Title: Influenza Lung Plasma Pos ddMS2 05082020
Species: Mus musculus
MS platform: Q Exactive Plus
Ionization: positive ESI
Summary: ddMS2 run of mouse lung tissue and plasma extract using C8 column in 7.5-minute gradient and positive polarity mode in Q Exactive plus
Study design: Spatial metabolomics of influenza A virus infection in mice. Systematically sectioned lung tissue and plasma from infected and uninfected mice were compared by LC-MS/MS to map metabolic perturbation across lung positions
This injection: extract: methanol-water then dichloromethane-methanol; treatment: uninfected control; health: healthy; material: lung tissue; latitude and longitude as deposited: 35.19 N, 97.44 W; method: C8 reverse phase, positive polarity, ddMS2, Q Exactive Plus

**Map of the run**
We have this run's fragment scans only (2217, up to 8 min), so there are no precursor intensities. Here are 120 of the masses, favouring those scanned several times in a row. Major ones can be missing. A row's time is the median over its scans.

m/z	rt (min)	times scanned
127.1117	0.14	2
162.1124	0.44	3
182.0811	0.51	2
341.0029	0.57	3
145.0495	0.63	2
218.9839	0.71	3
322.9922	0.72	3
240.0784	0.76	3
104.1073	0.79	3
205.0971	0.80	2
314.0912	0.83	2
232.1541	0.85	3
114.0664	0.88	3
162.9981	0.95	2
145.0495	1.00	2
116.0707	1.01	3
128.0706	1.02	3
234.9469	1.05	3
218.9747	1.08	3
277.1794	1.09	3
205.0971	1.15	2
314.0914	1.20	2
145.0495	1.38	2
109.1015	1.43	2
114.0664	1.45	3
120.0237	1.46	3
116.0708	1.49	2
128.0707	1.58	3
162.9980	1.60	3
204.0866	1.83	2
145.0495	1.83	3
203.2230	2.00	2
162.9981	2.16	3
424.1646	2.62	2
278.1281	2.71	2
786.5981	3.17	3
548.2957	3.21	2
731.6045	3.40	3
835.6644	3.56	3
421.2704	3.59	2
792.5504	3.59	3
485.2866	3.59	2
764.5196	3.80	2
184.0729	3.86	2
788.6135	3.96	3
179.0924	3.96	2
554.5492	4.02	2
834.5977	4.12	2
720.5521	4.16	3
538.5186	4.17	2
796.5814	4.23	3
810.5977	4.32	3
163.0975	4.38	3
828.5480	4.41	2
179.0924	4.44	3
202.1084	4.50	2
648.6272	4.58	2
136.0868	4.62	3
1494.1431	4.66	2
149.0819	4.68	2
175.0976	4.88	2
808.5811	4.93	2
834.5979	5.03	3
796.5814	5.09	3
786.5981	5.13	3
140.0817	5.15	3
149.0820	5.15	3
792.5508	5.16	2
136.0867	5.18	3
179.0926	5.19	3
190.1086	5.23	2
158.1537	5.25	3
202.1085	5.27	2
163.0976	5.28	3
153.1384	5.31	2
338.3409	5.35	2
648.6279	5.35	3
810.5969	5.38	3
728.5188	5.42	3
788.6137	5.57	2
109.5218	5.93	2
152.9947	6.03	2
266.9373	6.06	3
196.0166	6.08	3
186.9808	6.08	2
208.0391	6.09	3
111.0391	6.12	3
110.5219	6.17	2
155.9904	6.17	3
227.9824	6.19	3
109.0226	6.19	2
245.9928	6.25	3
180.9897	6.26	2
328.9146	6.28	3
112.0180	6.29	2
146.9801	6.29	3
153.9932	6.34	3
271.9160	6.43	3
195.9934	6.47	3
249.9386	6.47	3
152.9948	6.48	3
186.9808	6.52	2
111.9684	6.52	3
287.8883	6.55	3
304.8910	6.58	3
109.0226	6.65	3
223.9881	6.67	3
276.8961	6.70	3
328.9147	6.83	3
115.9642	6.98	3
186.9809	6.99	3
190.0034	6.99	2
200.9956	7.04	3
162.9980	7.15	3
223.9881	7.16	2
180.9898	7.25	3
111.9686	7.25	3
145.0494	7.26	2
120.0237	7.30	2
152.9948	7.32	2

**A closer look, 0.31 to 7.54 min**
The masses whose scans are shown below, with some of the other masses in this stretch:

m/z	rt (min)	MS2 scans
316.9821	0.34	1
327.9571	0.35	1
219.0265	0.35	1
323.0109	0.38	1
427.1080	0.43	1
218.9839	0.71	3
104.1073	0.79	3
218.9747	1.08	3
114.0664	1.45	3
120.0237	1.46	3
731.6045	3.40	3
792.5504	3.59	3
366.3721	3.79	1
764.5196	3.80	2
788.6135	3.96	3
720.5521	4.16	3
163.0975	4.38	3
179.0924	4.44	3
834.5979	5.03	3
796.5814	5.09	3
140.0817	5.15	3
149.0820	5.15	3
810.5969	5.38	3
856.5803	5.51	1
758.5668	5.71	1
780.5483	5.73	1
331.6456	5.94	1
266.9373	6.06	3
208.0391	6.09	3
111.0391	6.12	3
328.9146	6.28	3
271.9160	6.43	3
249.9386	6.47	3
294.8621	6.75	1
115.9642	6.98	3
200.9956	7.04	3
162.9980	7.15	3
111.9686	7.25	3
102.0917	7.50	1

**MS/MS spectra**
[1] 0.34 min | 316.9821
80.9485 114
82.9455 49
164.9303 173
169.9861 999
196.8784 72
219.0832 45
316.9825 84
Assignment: Likely inorganic or metal-containing ion. (p = 0.80)

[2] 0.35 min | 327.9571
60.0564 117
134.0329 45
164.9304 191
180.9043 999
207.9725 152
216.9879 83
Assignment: Likely inorganic or metal-containing ion. (p = 0.80)

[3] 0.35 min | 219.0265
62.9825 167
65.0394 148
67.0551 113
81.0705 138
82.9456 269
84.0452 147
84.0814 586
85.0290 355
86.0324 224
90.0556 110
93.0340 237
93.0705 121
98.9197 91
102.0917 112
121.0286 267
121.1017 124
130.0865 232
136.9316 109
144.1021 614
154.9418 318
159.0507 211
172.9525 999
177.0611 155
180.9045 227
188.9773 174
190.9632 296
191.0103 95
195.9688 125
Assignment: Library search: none. Formula: undetermined. By mass alone: 93.0340 C6H5O+, 90.0556 C3H8NO2+, 85.0290 C4H5O2+, 67.0551 C5H7+, 65.0394 C5H5+.

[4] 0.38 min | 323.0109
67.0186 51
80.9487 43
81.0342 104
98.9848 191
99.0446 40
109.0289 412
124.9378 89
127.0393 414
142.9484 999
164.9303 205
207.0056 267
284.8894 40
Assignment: Likely inorganic or metal-containing ion. (p = 0.80)

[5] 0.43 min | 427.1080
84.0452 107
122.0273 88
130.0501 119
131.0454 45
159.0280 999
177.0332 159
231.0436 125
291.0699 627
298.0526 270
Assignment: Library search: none. Formula: undetermined. By mass alone: 130.0501 C5H8NO3+, 84.0452 C4H6NO+.

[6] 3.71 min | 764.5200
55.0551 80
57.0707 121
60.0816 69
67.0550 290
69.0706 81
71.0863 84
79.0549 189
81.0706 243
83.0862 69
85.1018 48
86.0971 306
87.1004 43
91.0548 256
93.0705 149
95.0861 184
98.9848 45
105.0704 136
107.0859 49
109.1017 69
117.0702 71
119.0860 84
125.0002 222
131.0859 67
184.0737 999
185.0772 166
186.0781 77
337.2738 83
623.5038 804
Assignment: Best ion formula, uncertain: C43H75NO8P+. (p = 0.76). Class: Glycerophospholipids.
Assigned peaks:
- 337.2738 C21H37O3+
- 184.0737 C5H15NO4P+
- 131.0859 C10H11+
- 125.0002 C2H6O4P+
- 119.0860 C9H11+
- 117.0702 C9H9+
- 109.1017 C8H13+
- 107.0859 C8H11+
- 105.0704 C8H9+
- 98.9848 H4O4P+
- 95.0861 C7H11+
- 93.0705 C7H9+
- 91.0548 C7H7+
- 86.0971 C5H12N+
- 85.1018 C6H13+
- 83.0862 C6H11+
- 81.0706 C6H9+
- 79.0549 C6H7+
- 71.0863 C5H11+
- 69.0706 C5H9+
- 67.0550 C5H7+
- 60.0816 C3H10N+
- 57.0707 C4H9+
- 55.0551 C4H7+

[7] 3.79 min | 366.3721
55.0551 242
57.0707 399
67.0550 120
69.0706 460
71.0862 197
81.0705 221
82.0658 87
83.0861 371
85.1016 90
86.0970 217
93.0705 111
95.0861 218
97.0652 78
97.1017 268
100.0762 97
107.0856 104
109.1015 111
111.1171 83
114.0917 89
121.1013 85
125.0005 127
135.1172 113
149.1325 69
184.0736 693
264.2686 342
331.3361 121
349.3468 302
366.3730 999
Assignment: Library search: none. Formula: undetermined. Losses from the precursor: NH3 to 349.3468, H2O + NH3 to 331.3361. By mass alone: 149.1325 C11H17+, 135.1172 C10H15+, 121.1013 C9H13+, 114.0917 C6H12NO+, 111.1171 C8H15+, 109.1015 C8H13+, 107.0856 C8H11+, 100.0762 C5H10NO+, 97.1017 C7H13+, 97.0652 C6H9O+, 95.0861 C7H11+, 93.0705 C7H9+, 86.0970 C5H12N+, 85.1016 C6H13+, 83.0861 C6H11+, 82.0658 C5H8N+, 81.0705 C6H9+, 71.0862 C5H11+, 69.0706 C5H9+, 67.0550 C5H7+, 57.0707 C4H9+, 55.0551 C4H7+.

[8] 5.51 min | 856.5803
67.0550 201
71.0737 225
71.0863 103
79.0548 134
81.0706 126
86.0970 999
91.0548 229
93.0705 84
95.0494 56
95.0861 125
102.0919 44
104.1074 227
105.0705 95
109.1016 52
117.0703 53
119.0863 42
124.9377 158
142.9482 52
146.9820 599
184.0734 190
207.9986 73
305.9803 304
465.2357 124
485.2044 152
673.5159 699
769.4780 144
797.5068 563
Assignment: Ion C48H84NNaO8P+, likely [M+Na]+ of C48H84NO8P; structure open. (p = 0.89). Class: Glycerophospholipids.
Assigned peaks:
- 769.4780 C43H71NaO8P+ (loss of C5H13N)
- 207.9986 C3H8NNaO6P+
- 146.9820 C2H5NaO4P+
- 119.0863 C9H11+
- 117.0703 C9H9+
- 109.1016 C8H13+
- 105.0705 C8H9+
- 104.1074 C5H14NO+
- 102.0919 C5H12NO+
- 95.0861 C7H11+
- 95.0494 C6H7O+
- 93.0705 C7H9+
- 91.0548 C7H7+
- 86.0970 C5H12N+
- 81.0706 C6H9+
- 79.0548 C6H7+
- 71.0863 C5H11+
- 67.0550 C5H7+

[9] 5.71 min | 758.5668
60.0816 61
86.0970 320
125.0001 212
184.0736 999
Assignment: Lipid: PC 34:2 (C42H80NO8P, [M+H]+).
Assigned peaks:
- 184.0736 C5H15NO4P+
- 125.0001 C2H6O4P+
- 86.0970 C5H12N+
- 60.0816 C3H10N+

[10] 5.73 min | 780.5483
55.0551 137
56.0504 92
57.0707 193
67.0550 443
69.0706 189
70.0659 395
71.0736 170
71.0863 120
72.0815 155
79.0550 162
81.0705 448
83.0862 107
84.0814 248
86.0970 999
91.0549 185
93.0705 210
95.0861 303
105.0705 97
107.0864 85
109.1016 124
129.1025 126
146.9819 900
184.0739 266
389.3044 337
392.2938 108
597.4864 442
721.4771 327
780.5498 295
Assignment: Comes out with scan 9, and the two masses fit one molecule, C42H80NO8P, as [M+H]+ there and [M+Na]+ here. The ion is then C42H80NNaO8P+.
Assigned peaks:
- 780.5498 precursor
- 389.3044 C23H42NaO3+
- 146.9819 C2H5NaO4P+
- 109.1016 C8H13+
- 107.0864 C8H11+
- 105.0705 C8H9+
- 95.0861 C7H11+
- 93.0705 C7H9+
- 91.0549 C7H7+
- 86.0970 C5H12N+
- 84.0814 C5H10N+
- 83.0862 C6H11+
- 81.0705 C6H9+
- 79.0550 C6H7+
- 72.0815 C4H10N+
- 71.0863 C5H11+
- 70.0659 C4H8N+
- 69.0706 C5H9+
- 67.0550 C5H7+
- 57.0707 C4H9+
- 56.0504 C3H6N+
- 55.0551 C4H7+

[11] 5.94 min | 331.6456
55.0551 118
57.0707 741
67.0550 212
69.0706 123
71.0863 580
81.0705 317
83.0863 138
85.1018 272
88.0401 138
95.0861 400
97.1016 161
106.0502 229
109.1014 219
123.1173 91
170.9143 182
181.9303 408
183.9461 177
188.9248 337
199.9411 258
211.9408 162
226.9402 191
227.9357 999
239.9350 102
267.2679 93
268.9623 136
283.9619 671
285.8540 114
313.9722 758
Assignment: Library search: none. Formula: undetermined. By mass alone: 123.1173 C9H15+, 109.1014 C8H13+, 106.0502 C3H8NO3+, 97.1016 C7H13+, 95.0861 C7H11+, 88.0401 C3H6NO2+, 85.1018 C6H13+, 83.0863 C6H11+, 81.0705 C6H9+, 71.0863 C5H11+, 69.0706 C5H9+, 67.0550 C5H7+, 57.0707 C4H9+, 55.0551 C4H7+.

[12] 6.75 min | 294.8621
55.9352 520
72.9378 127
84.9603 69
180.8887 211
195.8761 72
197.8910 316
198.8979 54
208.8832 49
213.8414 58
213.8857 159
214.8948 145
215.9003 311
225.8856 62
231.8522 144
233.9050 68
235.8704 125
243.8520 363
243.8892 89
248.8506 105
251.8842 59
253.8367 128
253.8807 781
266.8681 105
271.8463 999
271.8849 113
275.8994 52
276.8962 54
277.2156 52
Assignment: Likely inorganic or metal-containing ion. (p = 0.80)

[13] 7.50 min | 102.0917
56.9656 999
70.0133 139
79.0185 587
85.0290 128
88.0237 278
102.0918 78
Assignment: Best ion formula, uncertain: C5H12NO+. This spectrum alone may not be enough to confirm it. Some main peaks are unassigned, so the spectrum may be mixed.

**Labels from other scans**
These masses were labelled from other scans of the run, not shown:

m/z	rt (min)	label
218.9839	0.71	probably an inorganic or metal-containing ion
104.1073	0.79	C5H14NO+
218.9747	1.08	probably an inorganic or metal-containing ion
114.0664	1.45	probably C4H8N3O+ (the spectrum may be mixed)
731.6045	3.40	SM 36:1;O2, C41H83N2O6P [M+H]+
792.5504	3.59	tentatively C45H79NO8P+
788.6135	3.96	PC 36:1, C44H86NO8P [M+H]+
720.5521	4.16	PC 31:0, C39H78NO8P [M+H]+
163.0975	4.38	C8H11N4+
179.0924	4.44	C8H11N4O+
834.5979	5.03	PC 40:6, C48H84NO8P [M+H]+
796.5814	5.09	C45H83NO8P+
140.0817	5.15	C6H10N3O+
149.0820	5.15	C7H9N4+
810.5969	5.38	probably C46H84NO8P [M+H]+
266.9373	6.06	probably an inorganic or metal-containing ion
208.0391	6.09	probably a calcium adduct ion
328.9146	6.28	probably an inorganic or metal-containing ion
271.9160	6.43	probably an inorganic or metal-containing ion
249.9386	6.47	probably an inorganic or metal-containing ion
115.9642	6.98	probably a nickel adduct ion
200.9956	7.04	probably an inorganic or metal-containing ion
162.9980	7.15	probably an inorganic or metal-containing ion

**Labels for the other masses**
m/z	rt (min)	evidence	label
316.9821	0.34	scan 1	probably an inorganic or metal-containing ion
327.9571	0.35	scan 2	probably an inorganic or metal-containing ion
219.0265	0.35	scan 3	not assigned
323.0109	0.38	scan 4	probably an inorganic or metal-containing ion
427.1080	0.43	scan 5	not assigned
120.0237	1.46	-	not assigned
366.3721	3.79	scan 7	not assigned
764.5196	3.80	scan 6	tentatively C43H75NO8P+
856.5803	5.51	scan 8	probably C48H84NO8P [M+Na]+
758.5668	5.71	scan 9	PC 34:2, C42H80NO8P [M+H]+
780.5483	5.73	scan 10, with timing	probably [M+Na]+ of the molecule that gives 758.5668 (PC 34:2)
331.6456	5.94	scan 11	not assigned
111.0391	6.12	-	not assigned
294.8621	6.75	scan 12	probably an inorganic or metal-containing ion
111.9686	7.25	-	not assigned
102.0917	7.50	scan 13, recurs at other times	tentatively C5H12NO+ (the spectrum may be mixed) (perhaps background, or a peak's tail)

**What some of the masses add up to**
- At 5.71 min, 2 masses probably come from one molecule, PC 34:2 (C42H80NO8P): 758.5668 [M+H]+ and 780.5483 [M+Na]+.